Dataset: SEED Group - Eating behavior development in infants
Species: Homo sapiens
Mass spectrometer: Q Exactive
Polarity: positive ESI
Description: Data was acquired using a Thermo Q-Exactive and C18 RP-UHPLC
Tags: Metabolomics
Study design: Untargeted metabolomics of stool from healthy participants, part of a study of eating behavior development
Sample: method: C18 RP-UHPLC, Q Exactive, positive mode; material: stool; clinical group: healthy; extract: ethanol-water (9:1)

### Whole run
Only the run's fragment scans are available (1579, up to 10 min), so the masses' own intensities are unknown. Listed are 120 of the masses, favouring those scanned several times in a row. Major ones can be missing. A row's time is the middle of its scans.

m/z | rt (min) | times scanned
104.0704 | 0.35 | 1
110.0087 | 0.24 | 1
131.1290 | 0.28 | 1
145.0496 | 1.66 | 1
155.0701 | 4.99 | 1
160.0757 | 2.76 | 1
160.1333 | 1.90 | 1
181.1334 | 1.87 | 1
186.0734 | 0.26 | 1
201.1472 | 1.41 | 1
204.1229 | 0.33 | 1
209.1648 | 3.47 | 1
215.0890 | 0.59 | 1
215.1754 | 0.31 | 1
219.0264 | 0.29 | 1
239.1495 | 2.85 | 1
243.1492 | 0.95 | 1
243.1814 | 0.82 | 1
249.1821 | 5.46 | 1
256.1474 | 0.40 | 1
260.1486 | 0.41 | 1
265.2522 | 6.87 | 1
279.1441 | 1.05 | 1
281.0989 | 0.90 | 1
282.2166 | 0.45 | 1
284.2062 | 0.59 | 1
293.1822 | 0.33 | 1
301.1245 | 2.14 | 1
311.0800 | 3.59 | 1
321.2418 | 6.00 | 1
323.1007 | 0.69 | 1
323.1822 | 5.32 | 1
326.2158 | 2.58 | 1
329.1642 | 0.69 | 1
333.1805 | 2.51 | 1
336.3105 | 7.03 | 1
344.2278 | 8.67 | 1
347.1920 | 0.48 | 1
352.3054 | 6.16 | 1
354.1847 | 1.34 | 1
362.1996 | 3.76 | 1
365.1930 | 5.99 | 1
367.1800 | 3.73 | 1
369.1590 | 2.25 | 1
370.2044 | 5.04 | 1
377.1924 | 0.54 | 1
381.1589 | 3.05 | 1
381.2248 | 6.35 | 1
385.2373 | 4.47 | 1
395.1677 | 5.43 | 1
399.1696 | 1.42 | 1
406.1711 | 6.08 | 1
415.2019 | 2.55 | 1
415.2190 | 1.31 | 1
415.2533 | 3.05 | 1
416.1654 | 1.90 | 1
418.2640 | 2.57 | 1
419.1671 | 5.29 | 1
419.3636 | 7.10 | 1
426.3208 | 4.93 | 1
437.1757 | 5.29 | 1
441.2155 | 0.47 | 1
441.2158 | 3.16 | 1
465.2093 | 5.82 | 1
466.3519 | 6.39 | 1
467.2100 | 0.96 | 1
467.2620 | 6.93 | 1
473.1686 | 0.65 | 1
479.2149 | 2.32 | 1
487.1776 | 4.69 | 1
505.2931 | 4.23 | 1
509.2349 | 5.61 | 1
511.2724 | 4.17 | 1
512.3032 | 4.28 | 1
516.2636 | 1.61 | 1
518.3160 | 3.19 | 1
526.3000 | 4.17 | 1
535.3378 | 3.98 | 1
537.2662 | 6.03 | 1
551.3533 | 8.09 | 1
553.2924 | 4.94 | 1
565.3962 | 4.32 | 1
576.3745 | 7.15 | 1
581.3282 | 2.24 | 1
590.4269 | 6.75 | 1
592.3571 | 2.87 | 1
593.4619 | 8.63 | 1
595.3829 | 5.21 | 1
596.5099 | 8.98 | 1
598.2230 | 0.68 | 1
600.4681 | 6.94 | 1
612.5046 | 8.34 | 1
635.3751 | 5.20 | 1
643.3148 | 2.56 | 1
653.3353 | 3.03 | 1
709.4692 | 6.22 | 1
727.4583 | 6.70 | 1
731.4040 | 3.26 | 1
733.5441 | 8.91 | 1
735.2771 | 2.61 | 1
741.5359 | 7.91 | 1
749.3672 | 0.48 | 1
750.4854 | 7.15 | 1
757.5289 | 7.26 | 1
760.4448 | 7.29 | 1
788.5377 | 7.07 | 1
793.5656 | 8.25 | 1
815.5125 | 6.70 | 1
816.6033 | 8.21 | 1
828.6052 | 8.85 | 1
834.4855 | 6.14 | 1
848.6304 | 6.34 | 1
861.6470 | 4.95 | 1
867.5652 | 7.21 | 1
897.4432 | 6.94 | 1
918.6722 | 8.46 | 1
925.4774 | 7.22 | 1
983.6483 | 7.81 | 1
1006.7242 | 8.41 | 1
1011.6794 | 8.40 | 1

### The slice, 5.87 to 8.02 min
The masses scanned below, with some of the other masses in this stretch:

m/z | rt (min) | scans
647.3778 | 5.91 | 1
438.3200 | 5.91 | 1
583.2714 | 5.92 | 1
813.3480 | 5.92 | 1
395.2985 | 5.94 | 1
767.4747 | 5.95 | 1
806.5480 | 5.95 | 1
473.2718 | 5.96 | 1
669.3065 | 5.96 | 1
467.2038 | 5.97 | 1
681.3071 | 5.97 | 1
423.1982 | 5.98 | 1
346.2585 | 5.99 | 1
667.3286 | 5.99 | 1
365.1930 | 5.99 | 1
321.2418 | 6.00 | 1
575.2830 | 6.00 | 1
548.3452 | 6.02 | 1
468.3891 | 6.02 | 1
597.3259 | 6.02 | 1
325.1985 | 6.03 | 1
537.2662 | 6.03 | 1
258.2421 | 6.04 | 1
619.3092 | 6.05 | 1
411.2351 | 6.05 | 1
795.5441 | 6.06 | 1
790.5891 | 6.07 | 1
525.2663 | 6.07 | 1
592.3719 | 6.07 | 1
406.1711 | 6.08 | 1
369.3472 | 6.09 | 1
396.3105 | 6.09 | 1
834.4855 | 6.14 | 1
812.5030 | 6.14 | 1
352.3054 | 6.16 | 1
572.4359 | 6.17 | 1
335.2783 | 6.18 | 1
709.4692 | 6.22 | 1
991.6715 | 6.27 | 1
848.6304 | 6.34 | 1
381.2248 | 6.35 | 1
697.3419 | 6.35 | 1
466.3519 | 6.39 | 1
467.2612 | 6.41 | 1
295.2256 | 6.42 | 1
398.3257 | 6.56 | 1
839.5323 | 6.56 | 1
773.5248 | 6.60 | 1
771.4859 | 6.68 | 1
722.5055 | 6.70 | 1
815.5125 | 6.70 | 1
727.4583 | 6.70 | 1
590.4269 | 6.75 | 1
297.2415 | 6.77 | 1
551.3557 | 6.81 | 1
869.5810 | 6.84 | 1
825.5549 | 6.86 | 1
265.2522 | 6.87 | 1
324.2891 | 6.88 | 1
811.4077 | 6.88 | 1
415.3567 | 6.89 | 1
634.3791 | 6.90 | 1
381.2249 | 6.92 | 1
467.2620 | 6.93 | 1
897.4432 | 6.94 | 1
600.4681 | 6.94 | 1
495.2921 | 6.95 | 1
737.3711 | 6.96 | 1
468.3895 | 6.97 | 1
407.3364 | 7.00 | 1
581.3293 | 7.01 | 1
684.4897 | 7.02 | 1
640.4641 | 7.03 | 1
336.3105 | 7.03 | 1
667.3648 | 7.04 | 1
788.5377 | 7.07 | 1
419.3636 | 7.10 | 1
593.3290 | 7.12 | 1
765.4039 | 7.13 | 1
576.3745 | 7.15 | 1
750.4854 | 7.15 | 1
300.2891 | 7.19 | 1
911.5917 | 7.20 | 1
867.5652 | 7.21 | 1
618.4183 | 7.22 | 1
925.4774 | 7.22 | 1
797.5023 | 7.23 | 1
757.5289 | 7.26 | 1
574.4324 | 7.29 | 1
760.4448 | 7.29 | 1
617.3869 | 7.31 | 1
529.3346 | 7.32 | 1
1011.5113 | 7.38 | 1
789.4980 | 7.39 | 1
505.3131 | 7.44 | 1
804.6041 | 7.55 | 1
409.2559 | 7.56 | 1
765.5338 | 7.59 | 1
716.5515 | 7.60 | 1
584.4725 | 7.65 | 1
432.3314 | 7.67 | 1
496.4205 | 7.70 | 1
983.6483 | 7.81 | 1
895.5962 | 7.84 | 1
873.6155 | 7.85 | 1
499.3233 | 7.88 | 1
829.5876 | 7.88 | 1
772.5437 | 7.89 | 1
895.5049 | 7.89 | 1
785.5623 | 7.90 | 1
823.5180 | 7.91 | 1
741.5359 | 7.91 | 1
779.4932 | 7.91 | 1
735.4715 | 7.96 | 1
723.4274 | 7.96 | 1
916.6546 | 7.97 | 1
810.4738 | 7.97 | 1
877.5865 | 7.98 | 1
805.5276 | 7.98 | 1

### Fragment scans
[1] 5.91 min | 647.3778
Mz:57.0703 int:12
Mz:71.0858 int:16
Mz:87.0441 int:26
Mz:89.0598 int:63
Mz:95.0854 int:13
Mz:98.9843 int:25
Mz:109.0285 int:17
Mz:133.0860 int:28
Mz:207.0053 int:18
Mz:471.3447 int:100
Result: Fragment formulas: 109.0285 C6H5O2+, 95.0854 C7H11+, 87.0441 C4H7O2+, 71.0858 C5H11+. Likely formula C34H56O10 ([M+Na]+, ion C34H56NaO10+).

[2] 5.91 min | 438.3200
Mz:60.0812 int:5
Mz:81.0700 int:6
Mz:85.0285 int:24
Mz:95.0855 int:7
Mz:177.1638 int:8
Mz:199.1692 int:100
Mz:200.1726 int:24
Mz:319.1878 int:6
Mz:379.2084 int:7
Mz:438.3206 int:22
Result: Likely formula C25H40O5 ([M+NH4]+, ion C25H44NO5+). A better scan would help confirm this.

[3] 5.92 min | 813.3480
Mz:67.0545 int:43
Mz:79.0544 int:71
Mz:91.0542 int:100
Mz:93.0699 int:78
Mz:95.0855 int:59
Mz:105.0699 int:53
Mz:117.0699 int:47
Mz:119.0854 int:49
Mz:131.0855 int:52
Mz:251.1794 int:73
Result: By mass alone: 105.0699 C8H9+, 95.0855 C7H11+, 93.0699 C7H9+, 91.0542 C7H7+, 79.0544 C6H7+. Often a marker: 91.0542 (benzyl or tropylium); isomers are possible.

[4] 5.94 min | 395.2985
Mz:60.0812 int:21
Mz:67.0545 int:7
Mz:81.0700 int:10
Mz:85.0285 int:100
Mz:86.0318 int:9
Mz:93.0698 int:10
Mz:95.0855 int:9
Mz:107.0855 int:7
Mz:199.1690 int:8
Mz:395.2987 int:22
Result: Tentative composition C23H40NO4+. The selected precursor is its M+1 isotope peak.

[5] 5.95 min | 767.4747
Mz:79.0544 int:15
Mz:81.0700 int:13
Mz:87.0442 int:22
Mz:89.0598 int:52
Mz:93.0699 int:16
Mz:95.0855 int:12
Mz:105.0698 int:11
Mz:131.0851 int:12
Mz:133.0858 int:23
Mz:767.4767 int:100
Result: Likely formula C36H72O15 ([M+Na]+, ion C36H72NaO15+). A better scan would help confirm this.
Ranked candidates for C36H72O15 [M+Na]+: 38% CCCCCCCCCC(=O)OCCOCCOCCOCCOCCOCCOCCOCCOCCOCCOCCOCCOCCO; 62% none of these

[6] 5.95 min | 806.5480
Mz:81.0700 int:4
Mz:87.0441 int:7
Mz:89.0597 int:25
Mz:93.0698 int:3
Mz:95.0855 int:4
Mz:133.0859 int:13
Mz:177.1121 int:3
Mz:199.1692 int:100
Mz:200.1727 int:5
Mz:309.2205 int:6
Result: Assigned product ions: 309.2205 C22H29O+, 199.1692 C12H23O2+, 95.0855 C7H11+, 89.0597 C4H9O2+, 87.0441 C4H7O2+. Likely CCCCCCCCCC(=O)OCCOCCOCCOCCOCCOCCOCCOCCOCCOCCOCCOCCOCCOCCO (C38H76O16, [M+NH4]+).
Ranked candidates for C38H76O16 [M+NH4]+: 71% CCCCCCCCCC(=O)OCCOCCOCCOCCOCCOCCOCCOCCOCCOCCOCCOCCOCCOCCO; 29% none of these

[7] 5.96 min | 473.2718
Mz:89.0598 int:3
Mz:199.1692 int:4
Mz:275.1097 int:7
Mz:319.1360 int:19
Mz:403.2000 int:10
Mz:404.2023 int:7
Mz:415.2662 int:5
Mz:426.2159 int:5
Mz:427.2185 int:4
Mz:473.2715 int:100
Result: Assigned ions: 415.2662 C20H40NaO7+, 319.1360 C12H24NaO8+, 275.1097 C10H20NaO7+, 199.1692 C12H23O2+. [M+Na]+ of C22H42O9; best candidate, uncertain: CCCCCCCCCC(=O)OCCOCCOCCOCCOCCOCC(=O)O.
Ranked candidates for C22H42O9 [M+Na]+: 65% CCCCCCCCCC(=O)OCCOCCOCCOCCOCCOCC(=O)O; 35% none of these

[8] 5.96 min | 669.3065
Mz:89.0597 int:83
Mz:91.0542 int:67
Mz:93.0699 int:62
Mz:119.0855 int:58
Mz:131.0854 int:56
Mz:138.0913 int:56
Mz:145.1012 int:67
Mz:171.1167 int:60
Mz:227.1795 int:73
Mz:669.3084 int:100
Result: Tentative formulas, best first: C28H49N2O16+ 0.42. By mass alone: 171.1167 C13H15+, 145.1012 C11H13+, 93.0699 C7H9+, 91.0542 C7H7+, 89.0597 C4H9O2+. Often a marker: 91.0542 (benzyl or tropylium), 89.0597 (polyethylene glycol unit); isomers are possible.

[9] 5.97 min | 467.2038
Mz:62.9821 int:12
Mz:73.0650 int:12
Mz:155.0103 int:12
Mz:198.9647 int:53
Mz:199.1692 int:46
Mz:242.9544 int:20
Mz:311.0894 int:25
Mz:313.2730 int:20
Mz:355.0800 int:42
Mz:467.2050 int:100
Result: Fragment formulas: 355.0800 C17H16NaO7+, 311.0894 C16H16NaO5+, 199.1692 C12H23O2+, 73.0650 C4H9O+. Tentative composition C25H32NaO7+.

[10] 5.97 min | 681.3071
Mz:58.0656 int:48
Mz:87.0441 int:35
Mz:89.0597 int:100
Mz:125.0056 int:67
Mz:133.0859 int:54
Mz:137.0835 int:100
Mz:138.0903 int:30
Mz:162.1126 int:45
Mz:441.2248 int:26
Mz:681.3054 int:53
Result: By mass alone: 162.1126 C7H16NO3+, 89.0597 C4H9O2+, 87.0441 C4H7O2+, 58.0656 C3H8N+. Often a marker: 89.0597 (polyethylene glycol unit); isomers are possible.

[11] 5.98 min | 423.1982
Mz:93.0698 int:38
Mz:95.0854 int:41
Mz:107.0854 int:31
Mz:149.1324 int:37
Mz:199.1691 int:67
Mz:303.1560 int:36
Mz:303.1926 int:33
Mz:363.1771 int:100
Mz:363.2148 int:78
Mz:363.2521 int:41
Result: Tentative formulas, best first: C20H32NaO8+ 0.18. Mass differences fit C2H4O2 to 363.1771. By mass alone: 149.1324 C11H17+, 107.0854 C8H11+, 95.0854 C7H11+, 93.0698 C7H9+.

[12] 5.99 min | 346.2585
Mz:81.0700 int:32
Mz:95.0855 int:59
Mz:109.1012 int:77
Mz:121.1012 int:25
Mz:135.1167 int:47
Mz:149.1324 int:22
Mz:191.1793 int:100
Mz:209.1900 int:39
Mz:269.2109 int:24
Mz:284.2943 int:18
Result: Assigned ions: 109.1012 C8H13+, 95.0855 C7H11+. Likely formula C18H32O5 ([M+NH4]+, ion C18H36NO5+).

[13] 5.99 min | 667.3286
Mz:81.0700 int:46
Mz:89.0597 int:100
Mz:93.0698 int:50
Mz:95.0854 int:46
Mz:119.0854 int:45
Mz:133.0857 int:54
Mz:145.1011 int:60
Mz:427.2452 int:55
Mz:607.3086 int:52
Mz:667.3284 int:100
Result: Likely formula C32H52O13 ([M+Na]+, ion C32H52NaO13+). Another ion of the same compound would help confirm this.

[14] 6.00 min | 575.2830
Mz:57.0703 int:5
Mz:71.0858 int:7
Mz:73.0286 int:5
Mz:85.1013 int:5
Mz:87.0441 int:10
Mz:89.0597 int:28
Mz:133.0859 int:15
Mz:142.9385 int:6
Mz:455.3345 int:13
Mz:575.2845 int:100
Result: By mass alone: 89.0597 C4H9O2+, 87.0441 C4H7O2+, 85.1013 C6H13+, 71.0858 C5H11+, 57.0703 C4H9+. Often a marker: 89.0597 (polyethylene glycol unit); isomers are possible.

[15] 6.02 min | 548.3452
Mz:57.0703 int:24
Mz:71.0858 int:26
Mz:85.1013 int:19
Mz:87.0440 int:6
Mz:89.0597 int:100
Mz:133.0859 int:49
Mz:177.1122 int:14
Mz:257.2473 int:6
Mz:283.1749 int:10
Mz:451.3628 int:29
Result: Peaks explained: 451.3628 C24H51O7+, 177.1122 C8H17O4+, 89.0597 C4H9O2+, 85.1013 C6H13+, 71.0858 C5H11+, 57.0703 C4H9+. [M+NH4]+ of C24H50O10S; a weak lead is CCCCCCCCCCCCOCCOCCOCCOCCOCCOCCOS(=O)(=O)O or something close to it.

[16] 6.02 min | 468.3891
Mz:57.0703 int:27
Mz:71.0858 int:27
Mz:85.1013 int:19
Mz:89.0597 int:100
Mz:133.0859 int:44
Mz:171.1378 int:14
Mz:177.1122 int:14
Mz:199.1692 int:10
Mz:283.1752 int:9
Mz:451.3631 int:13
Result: Assigned product ions: 71.0858 C5H11+, 57.0703 C4H9+. [M+NH4]+ of C24H50O7; a weak lead is Hexaethylene glycol monododecyl ether, CCCCCCCCCCCCOCCOCCOCCOCCOCCOCCO or something close to it.

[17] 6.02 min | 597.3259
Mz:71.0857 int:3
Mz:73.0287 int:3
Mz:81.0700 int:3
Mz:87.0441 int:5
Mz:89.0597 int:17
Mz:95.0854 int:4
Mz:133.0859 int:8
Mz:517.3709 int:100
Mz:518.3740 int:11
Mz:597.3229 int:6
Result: [M+Na]+ of C26H54O11S; a weak lead is CCCCCCCCCCCCOCCOCCOCCOCCOCCOCCOCCOS(=O)(=O)O or something close to it. Another ion of the same compound would help confirm this.

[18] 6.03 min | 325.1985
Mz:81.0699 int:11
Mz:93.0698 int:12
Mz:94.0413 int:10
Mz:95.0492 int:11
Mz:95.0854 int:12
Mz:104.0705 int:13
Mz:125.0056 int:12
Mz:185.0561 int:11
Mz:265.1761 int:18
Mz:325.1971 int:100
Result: By mass alone: 104.0705 C4H10NO2+, 95.0854 C7H11+, 95.0492 C6H7O+, 93.0698 C7H9+, 81.0699 C6H9+.

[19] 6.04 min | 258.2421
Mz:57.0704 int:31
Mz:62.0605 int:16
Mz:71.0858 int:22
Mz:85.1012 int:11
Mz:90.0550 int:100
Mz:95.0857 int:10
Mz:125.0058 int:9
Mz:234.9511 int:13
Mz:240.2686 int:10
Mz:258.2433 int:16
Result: Assigned ions: 90.0550 C3H8NO2+, 71.0858 C5H11+, 62.0605 C2H8NO+, 57.0704 C4H9+. Likely formula C15H31NO2 ([M+H]+, ion C15H32NO2+).

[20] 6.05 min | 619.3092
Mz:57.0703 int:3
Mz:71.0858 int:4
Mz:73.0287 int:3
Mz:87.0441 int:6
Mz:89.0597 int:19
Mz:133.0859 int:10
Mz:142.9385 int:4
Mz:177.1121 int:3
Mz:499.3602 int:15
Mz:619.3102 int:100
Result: Comes out with scan 17, and the two masses fit one molecule, C26H54O11S, as [M+Na]+ there and [M+2Na-H]+ here. Without that clue: By mass alone: 89.0597 C4H9O2+, 87.0441 C4H7O2+, 73.0287 C3H5O2+, 71.0858 C5H11+, 57.0703 C4H9+. Often a marker: 89.0597 (polyethylene glycol unit); isomers are possible.

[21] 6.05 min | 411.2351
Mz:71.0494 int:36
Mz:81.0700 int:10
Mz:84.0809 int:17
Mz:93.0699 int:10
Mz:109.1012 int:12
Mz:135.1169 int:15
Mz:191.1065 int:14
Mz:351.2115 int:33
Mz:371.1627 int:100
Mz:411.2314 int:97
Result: By mass alone: 135.1169 C10H15+, 109.1012 C8H13+, 93.0699 C7H9+, 84.0809 C5H10N+, 71.0494 C4H7O+. Often a marker: 84.0809 (lysine or pipecolate immonium); isomers are possible.

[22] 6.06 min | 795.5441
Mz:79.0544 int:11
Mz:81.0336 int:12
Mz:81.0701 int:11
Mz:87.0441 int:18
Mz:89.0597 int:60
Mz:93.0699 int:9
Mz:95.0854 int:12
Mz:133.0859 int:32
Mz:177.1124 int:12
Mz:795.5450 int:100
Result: Likely CC(O)COC(C)COC(C)COC(C)COC(C)COC(C)COC(C)COC(C)COC(C)COC(C)COC(C)COC(C)COC(C)CO (C39H80O14, [M+Na]+). Another ion of the same compound would help confirm this.

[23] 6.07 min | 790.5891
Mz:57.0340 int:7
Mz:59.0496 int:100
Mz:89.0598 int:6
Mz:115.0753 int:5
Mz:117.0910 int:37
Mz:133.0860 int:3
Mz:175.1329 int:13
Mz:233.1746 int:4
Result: Comes out with scan 22, and the two masses fit one molecule, C39H80O14, as [M+Na]+ there and [M+NH4]+ here. Peaks explained: 175.1329 C9H19O3+, 117.0910 C6H13O2+, 115.0753 C6H11O2+, 89.0598 C4H9O2+, 59.0496 C3H7O+, 57.0340 C3H5O+. Likely CC(O)COC(C)COC(C)COC(C)COC(C)COC(C)COC(C)COC(C)COC(C)COC(C)COC(C)COC(C)COC(C)CO (C39H80O14, [M+NH4]+).
Ranked candidates for C39H80O14 [M+NH4]+: 77% CC(O)COC(C)COC(C)COC(C)COC(C)COC(C)COC(C)COC(C)COC(C)COC(C)COC(C)COC(C)COC(C)CO; 23% none of these

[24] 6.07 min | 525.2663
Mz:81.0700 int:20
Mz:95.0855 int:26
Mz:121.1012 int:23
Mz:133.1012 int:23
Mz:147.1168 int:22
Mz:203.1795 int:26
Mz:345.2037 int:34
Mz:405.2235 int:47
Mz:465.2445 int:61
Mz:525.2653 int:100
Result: Mass differences fit C2H4O2 to 465.2445, C6H12O6 to 345.2037. By mass alone: 147.1168 C11H15+, 121.1012 C9H13+, 95.0855 C7H11+, 81.0700 C6H9+.

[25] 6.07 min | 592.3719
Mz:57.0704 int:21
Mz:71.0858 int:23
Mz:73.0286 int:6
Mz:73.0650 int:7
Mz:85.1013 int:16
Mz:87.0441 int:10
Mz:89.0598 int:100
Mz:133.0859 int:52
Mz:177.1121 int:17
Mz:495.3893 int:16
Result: Comes out with scan 17, and the two masses fit one molecule, C26H54O11S, as [M+Na]+ there and [M+NH4]+ here. [M+NH4]+ of C26H54O11S; a weak lead is CCCCCCCCCCCCOCCOCCOCCOCCOCCOCCOCCOS(=O)(=O)O or something close to it.

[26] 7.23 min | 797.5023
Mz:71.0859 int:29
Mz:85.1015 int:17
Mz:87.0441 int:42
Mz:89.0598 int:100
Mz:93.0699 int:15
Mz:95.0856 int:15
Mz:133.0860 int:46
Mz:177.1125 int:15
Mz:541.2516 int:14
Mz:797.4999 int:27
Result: By mass alone: 93.0699 C7H9+, 89.0598 C4H9O2+, 87.0441 C4H7O2+, 85.1015 C6H13+, 71.0859 C5H11+. Often a marker: 89.0598 (polyethylene glycol unit); isomers are possible.

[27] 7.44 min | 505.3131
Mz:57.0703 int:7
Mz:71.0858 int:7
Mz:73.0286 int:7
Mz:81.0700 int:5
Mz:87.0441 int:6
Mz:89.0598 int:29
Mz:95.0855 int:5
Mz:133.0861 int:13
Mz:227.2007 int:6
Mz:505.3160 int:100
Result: Tentative composition C27H46NaO7+. Another ion of the same compound would help confirm this.

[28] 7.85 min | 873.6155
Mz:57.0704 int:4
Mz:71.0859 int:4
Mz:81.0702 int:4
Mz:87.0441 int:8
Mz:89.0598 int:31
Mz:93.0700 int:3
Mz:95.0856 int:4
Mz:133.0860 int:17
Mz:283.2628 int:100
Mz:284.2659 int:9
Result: Assigned ions: 283.2628 C18H35O2+, 95.0856 C7H11+, 89.0598 C4H9O2+, 87.0441 C4H7O2+. [M+H]+ of C44H88O16; a weak lead is CCCCCCCCCCCCCCCC(=O)OCCOCCOCCOCCOCCOCCOCCOCCOCCOCCOCCOCCOCCOCCO or something close to it.

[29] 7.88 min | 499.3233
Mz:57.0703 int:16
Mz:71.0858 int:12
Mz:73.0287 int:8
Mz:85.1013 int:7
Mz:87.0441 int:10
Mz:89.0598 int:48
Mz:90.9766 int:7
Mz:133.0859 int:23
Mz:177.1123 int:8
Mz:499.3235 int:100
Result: Tentative formulas, best first: C25H48NaO8+ 0.19. By mass alone: 89.0598 C4H9O2+, 87.0441 C4H7O2+, 73.0287 C3H5O2+, 71.0858 C5H11+, 57.0703 C4H9+. Often a marker: 89.0598 (polyethylene glycol unit); isomers are possible.

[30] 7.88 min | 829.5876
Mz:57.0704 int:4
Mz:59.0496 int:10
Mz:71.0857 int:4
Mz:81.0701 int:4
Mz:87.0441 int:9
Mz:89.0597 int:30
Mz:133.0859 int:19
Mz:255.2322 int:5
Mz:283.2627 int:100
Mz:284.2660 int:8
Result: Fragments: 283.2627 C18H35O2+, 89.0597 C4H9O2+. [M+H]+ of C42H84O15; a weak lead is CCCCCCCCCCCCCCCC(=O)OCCOCCOCCOCCOCCOCCOCCOCCOCCOCCOCCOCCOCCO or something close to it.

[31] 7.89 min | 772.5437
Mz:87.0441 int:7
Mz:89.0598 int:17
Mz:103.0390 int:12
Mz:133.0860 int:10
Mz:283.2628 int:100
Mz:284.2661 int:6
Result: Assigned ions: 283.2628 C18H35O2+, 103.0390 C4H7O3+, 89.0598 C4H9O2+. Likely CCCCCCCCCCCCCCCC(=O)OCCOCCOCCOCCOCCOCCOCCOCCOCCOCCOCC(=O)O or a close isomer (C38H74O14, [M+NH4]+).

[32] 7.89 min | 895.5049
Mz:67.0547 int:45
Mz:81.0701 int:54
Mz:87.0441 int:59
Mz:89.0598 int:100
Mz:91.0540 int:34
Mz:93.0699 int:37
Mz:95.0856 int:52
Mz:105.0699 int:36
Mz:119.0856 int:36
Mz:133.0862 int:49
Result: By mass alone: 95.0856 C7H11+, 89.0598 C4H9O2+, 87.0441 C4H7O2+, 81.0701 C6H9+, 67.0547 C5H7+. Often a marker: 89.0598 (polyethylene glycol unit); isomers are possible.

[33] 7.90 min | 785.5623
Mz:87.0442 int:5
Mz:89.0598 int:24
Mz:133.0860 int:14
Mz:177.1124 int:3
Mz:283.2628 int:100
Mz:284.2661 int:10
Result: Fragment formulas: 283.2628 C18H35O2+, 89.0598 C4H9O2+. Likely CCCCCCCCCCCCCCCC(=O)OCCOCCOCCOCCOCCOCCOCCOCCOCCOCCOCCOCCO or a close isomer (C40H80O14, [M+H]+).

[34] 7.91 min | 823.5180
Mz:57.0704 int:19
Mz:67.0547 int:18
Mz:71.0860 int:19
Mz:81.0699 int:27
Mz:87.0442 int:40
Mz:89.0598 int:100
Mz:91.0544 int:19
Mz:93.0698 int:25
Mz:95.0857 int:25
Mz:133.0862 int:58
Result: Elutes with scan 33, and the two masses fit one molecule, C40H80O14, as [M+H]+ there and [M+K]+ here. [M+K]+ of C40H80O14; a weak lead is CCCCCCCCCCCCCCCC(=O)OCCOCCOCCOCCOCCOCCOCCOCCOCCOCCOCCOCCO or something close to it. Another ion of the same compound would help confirm this.

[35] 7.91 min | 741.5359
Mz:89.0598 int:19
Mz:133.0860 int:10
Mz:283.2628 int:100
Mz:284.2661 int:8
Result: Assigned product ions: 283.2628 C18H35O2+, 89.0598 C4H9O2+. Likely CCCCCCCCCCCCCCCC(=O)OCCOCCOCCOCCOCCOCCOCCOCCOCCOCCOCCO or a close isomer (C38H76O13, [M+H]+).

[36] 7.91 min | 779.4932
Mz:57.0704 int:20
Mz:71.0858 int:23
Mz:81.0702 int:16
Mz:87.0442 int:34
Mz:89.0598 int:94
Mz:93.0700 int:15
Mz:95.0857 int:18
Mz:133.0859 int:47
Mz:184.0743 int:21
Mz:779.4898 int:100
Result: Comes out with scan 35, and together they fit one molecule, C38H76O13, as [M+H]+ there and [M+K]+ here. From this scan alone: By mass alone: 95.0857 C7H11+, 89.0598 C4H9O2+, 87.0442 C4H7O2+, 71.0858 C5H11+, 57.0704 C4H9+. Often a marker: 89.0598 (polyethylene glycol unit); isomers are possible.

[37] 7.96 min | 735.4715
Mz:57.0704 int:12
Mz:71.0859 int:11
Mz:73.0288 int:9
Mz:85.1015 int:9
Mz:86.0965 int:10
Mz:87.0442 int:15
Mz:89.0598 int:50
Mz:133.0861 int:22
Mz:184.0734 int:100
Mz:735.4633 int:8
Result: By mass alone: 89.0598 C4H9O2+, 87.0442 C4H7O2+, 86.0965 C5H12N+, 71.0859 C5H11+, 57.0704 C4H9+. Often a marker: 89.0598 (polyethylene glycol unit); isomers are possible.

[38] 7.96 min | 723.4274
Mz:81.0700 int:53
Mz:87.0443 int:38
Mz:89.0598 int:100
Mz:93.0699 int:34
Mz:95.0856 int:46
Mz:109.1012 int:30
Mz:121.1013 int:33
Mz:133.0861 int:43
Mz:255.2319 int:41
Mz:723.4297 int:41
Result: Tentative composition C39H63O12+. A better scan would help confirm this.

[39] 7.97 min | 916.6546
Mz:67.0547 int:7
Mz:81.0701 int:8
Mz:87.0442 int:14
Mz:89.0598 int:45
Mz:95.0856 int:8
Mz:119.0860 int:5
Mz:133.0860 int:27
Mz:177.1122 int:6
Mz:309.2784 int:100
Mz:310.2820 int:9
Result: Peaks explained: 309.2784 C20H37O2+, 89.0598 C4H9O2+, 87.0442 C4H7O2+. Likely CCCCCCCCC=CCCCCCCCC(=O)OCCOCCOCCOCCOCCOCCOCCOCCOCCOCCOCCOCCOCCOCCO or a close isomer (C46H90O16, [M+NH4]+).

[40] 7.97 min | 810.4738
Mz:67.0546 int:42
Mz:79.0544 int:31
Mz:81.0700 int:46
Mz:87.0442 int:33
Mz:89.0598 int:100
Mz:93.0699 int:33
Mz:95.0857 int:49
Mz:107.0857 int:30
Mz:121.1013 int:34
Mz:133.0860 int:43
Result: By mass alone: 121.1013 C9H13+, 95.0857 C7H11+, 89.0598 C4H9O2+, 81.0700 C6H9+, 67.0546 C5H7+. Often a marker: 89.0598 (polyethylene glycol unit); isomers are possible.

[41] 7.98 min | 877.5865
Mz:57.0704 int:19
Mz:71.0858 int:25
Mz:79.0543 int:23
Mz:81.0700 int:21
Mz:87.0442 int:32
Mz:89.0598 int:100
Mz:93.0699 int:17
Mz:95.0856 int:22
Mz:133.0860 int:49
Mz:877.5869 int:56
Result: Tentative composition C44H86NaO15+. Another ion of the same compound would help confirm this.

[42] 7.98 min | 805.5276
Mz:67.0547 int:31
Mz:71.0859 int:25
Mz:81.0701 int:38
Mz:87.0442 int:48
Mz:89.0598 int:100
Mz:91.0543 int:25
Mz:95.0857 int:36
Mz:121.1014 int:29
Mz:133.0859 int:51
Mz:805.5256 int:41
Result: Likely formula C40H78O14 ([M+Na]+, ion C40H78NaO14+). Another ion of the same compound would help confirm this.

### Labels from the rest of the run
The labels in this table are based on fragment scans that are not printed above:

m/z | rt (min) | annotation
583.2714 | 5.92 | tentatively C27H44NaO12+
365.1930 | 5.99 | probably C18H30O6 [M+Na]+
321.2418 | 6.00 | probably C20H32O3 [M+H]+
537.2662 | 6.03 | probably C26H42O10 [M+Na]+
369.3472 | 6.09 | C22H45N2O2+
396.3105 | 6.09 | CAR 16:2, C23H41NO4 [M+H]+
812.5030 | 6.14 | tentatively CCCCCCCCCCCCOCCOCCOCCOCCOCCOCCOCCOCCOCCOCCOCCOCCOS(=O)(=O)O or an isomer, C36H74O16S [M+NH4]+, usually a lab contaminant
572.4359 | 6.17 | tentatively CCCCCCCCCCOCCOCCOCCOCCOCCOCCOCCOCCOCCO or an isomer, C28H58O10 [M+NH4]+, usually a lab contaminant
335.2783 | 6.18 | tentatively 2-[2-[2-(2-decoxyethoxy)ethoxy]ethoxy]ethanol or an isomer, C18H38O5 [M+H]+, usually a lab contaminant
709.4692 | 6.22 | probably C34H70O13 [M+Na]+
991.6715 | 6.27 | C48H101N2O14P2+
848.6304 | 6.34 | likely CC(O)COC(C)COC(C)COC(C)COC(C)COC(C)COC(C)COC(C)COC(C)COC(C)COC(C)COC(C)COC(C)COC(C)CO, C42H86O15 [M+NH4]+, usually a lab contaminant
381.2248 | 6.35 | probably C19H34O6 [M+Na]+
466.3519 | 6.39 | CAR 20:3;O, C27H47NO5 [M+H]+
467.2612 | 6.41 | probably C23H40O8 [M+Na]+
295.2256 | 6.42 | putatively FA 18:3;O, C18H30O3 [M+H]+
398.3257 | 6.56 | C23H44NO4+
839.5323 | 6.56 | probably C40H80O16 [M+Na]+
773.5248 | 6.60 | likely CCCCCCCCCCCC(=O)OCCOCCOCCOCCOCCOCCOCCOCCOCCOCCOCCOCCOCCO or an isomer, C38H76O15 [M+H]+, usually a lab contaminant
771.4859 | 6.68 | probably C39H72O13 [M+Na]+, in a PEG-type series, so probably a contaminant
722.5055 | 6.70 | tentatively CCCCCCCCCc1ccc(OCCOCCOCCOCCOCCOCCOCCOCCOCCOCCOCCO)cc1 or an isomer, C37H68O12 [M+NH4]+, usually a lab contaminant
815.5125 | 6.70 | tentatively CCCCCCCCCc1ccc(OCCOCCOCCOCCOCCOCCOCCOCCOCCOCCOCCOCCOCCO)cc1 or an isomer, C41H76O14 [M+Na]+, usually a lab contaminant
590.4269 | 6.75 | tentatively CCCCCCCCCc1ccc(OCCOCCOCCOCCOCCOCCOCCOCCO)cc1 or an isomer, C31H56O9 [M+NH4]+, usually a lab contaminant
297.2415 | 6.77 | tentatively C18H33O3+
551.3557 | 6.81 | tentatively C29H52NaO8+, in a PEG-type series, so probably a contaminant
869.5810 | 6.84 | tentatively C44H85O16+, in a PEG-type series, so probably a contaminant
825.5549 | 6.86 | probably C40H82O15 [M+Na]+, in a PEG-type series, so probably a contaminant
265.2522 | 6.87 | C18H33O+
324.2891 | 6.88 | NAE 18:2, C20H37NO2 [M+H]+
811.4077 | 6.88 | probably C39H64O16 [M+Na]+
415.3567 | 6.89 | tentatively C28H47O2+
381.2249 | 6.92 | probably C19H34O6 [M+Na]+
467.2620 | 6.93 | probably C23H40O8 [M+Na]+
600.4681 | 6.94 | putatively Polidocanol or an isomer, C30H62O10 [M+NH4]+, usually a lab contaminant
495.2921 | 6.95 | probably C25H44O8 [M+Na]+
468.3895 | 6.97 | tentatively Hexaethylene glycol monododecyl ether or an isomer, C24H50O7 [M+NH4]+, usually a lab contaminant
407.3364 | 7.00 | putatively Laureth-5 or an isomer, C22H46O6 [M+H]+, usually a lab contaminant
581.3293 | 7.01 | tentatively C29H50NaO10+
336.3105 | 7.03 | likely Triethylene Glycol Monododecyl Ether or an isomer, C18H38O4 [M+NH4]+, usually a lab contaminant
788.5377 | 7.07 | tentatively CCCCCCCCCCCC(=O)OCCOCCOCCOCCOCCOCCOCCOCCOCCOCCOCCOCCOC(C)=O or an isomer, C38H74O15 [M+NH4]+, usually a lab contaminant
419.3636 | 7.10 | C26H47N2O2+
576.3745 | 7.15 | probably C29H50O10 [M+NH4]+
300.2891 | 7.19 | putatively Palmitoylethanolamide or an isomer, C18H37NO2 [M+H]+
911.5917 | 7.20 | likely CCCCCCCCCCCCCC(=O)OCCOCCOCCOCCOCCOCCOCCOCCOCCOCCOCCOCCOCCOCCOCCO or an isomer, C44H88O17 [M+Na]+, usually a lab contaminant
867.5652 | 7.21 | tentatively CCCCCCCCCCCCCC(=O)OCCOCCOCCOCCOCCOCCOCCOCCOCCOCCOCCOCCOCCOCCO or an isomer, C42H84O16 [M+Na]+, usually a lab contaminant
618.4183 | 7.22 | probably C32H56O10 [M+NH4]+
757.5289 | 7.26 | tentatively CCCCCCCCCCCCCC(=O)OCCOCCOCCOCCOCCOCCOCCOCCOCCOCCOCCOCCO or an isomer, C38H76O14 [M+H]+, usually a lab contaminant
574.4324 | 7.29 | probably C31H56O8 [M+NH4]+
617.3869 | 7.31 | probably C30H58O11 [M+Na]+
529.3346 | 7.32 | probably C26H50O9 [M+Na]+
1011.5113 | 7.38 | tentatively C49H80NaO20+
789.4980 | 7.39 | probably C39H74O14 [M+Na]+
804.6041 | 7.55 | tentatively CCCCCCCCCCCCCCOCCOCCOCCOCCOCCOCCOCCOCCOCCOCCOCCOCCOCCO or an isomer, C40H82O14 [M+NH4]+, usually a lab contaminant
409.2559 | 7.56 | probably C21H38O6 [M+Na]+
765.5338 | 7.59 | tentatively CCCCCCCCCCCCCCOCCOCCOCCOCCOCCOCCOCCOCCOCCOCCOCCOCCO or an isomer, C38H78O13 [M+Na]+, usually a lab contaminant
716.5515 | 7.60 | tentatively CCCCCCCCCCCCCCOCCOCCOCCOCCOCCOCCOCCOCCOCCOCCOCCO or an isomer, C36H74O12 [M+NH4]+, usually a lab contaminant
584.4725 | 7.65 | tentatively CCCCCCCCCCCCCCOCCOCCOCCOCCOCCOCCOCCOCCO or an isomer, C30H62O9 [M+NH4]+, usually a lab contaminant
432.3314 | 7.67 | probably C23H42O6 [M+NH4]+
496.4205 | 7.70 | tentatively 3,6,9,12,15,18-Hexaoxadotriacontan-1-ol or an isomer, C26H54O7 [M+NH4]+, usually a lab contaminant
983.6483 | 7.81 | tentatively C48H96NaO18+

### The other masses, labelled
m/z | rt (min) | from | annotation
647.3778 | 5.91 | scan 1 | probably C34H56O10 [M+Na]+
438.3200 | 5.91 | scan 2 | probably C25H40O5 [M+NH4]+
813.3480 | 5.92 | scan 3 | unknown
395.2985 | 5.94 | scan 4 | perhaps an isotope peak of C23H40NO4+
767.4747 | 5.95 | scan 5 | probably C36H72O15 [M+Na]+
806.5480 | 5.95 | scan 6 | likely CCCCCCCCCC(=O)OCCOCCOCCOCCOCCOCCOCCOCCOCCOCCOCCOCCOCCOCCO, C38H76O16 [M+NH4]+, usually a lab contaminant
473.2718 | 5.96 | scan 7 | tentatively CCCCCCCCCC(=O)OCCOCCOCCOCCOCCOCC(=O)O, C22H42O9 [M+Na]+, usually a lab contaminant
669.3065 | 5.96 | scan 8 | unknown
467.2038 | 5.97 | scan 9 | tentatively C25H32NaO7+
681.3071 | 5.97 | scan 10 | unknown
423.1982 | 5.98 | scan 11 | unknown
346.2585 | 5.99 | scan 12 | probably C18H32O5 [M+NH4]+
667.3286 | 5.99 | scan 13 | probably C32H52O13 [M+Na]+
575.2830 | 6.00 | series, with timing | probably [M+2Na-H]+ of the molecule that gives 548.3452 (tentatively CCCCCCCCCCCCOCCOCCOCCOCCOCCOCCOS(=O)(=O)O or an isomer), usually a lab contaminant
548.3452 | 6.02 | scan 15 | tentatively CCCCCCCCCCCCOCCOCCOCCOCCOCCOCCOS(=O)(=O)O or an isomer, C24H50O10S [M+NH4]+, usually a lab contaminant
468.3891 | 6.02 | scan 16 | tentatively Hexaethylene glycol monododecyl ether or an isomer, C24H50O7 [M+NH4]+, usually a lab contaminant
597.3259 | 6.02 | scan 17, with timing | probably [M+Na]+ of the molecule that gives 592.3719 (tentatively CCCCCCCCCCCCOCCOCCOCCOCCOCCOCCOCCOS(=O)(=O)O or an isomer), usually a lab contaminant
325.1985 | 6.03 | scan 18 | unknown
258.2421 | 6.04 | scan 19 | probably C15H31NO2 [M+H]+
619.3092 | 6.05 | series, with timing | probably [M+2Na-H]+ of the molecule that gives 592.3719 (tentatively CCCCCCCCCCCCOCCOCCOCCOCCOCCOCCOCCOS(=O)(=O)O or an isomer), usually a lab contaminant
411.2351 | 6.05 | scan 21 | unknown
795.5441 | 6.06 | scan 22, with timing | probably [M+Na]+ of the molecule that gives 790.5891 (C39H80O14), usually a lab contaminant
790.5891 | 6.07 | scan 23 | likely CC(O)COC(C)COC(C)COC(C)COC(C)COC(C)COC(C)COC(C)COC(C)COC(C)COC(C)COC(C)COC(C)CO, C39H80O14 [M+NH4]+, usually a lab contaminant
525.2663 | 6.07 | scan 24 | unknown
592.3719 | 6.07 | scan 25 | tentatively CCCCCCCCCCCCOCCOCCOCCOCCOCCOCCOCCOS(=O)(=O)O or an isomer, C26H54O11S [M+NH4]+, usually a lab contaminant
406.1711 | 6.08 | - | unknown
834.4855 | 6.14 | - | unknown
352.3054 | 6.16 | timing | probably [M+NH4]+ of the molecule that gives 335.2783 (C18H38O5), usually a lab contaminant
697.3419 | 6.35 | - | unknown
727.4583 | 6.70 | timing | probably [M+Na]+ of the molecule that gives 722.5055 (C37H68O12), usually a lab contaminant
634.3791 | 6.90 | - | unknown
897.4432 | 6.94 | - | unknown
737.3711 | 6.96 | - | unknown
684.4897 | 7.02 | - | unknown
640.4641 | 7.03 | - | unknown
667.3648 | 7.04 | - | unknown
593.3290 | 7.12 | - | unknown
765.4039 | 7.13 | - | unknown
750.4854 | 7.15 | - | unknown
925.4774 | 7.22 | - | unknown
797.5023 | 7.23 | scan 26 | unknown
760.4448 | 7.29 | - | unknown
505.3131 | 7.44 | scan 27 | tentatively C27H46NaO7+
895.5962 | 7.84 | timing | probably [M+Na]+ of the molecule that gives 873.6155 (C44H88O16), usually a lab contaminant
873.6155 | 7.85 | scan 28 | tentatively CCCCCCCCCCCCCCCC(=O)OCCOCCOCCOCCOCCOCCOCCOCCOCCOCCOCCOCCOCCOCCO or an isomer, C44H88O16 [M+H]+, usually a lab contaminant
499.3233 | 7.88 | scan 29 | unknown
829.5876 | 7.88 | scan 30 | tentatively CCCCCCCCCCCCCCCC(=O)OCCOCCOCCOCCOCCOCCOCCOCCOCCOCCOCCOCCOCCO or an isomer, C42H84O15 [M+H]+, usually a lab contaminant
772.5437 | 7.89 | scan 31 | likely CCCCCCCCCCCCCCCC(=O)OCCOCCOCCOCCOCCOCCOCCOCCOCCOCCOCC(=O)O or an isomer, C38H74O14 [M+NH4]+, usually a lab contaminant
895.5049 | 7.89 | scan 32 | unknown
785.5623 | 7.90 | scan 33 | likely CCCCCCCCCCCCCCCC(=O)OCCOCCOCCOCCOCCOCCOCCOCCOCCOCCOCCOCCO or an isomer, C40H80O14 [M+H]+, usually a lab contaminant
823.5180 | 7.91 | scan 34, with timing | probably [M+K]+ of the molecule that gives 785.5623 (C40H80O14), usually a lab contaminant
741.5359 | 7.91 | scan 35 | likely CCCCCCCCCCCCCCCC(=O)OCCOCCOCCOCCOCCOCCOCCOCCOCCOCCOCCO or an isomer, C38H76O13 [M+H]+, usually a lab contaminant
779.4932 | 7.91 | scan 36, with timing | probably [M+K]+ of the molecule that gives 741.5359 (C38H76O13), usually a lab contaminant
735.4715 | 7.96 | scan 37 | unknown
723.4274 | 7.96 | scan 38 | tentatively C39H63O12+
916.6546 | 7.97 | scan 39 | likely CCCCCCCCC=CCCCCCCCC(=O)OCCOCCOCCOCCOCCOCCOCCOCCOCCOCCOCCOCCOCCOCCO or an isomer, C46H90O16 [M+NH4]+, usually a lab contaminant
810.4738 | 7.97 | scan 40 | unknown
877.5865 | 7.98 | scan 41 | tentatively C44H86NaO15+
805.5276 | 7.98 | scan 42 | probably C40H78O14 [M+Na]+

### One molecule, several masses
- At 6.02 min, 2 masses probably come from one molecule, tentatively CCCCCCCCCCCCOCCOCCOCCOCCOCCOCCOS(=O)(=O)O or an isomer (C24H50O10S), usually a lab contaminant: 548.3452 [M+NH4]+ and 575.2830 [M+2Na-H]+.
- At 6.07 min, 2 masses probably come from one molecule, likely CC(O)COC(C)COC(C)COC(C)COC(C)COC(C)COC(C)COC(C)COC(C)COC(C)COC(C)COC(C)COC(C)CO (C39H80O14), usually a lab contaminant: 790.5891 [M+NH4]+ and 795.5441 [M+Na]+.
- At 6.07 min, 3 masses probably come from one molecule, tentatively CCCCCCCCCCCCOCCOCCOCCOCCOCCOCCOCCOS(=O)(=O)O or an isomer (C26H54O11S), usually a lab contaminant: 592.3719 [M+NH4]+, 597.3259 [M+Na]+ and 619.3092 [M+2Na-H]+.
- At 6.18 min, 2 masses probably come from one molecule, tentatively 2-[2-[2-(2-decoxyethoxy)ethoxy]ethoxy]ethanol or an isomer (C18H38O5), usually a lab contaminant: 335.2783 [M+H]+ and 352.3054 [M+NH4]+.
- At 6.70 min, 2 masses probably come from one molecule, tentatively CCCCCCCCCc1ccc(OCCOCCOCCOCCOCCOCCOCCOCCOCCOCCOCCO)cc1 or an isomer (C37H68O12), usually a lab contaminant: 722.5055 [M+NH4]+ and 727.4583 [M+Na]+.
- At 7.85 min, 2 masses probably come from one molecule, tentatively CCCCCCCCCCCCCCCC(=O)OCCOCCOCCOCCOCCOCCOCCOCCOCCOCCOCCOCCOCCOCCO or an isomer (C44H88O16), usually a lab contaminant: 873.6155 [M+H]+ and 895.5962 [M+Na]+.
- At 7.90 min, 2 masses probably come from one molecule, likely CCCCCCCCCCCCCCCC(=O)OCCOCCOCCOCCOCCOCCOCCOCCOCCOCCOCCOCCO or an isomer (C40H80O14), usually a lab contaminant: 785.5623 [M+H]+ and 823.5180 [M+K]+.
- At 7.91 min, 2 masses probably come from one molecule, likely CCCCCCCCCCCCCCCC(=O)OCCOCCOCCOCCOCCOCCOCCOCCOCCOCCOCCO or an isomer (C38H76O13), usually a lab contaminant: 741.5359 [M+H]+ and 779.4932 [M+K]+.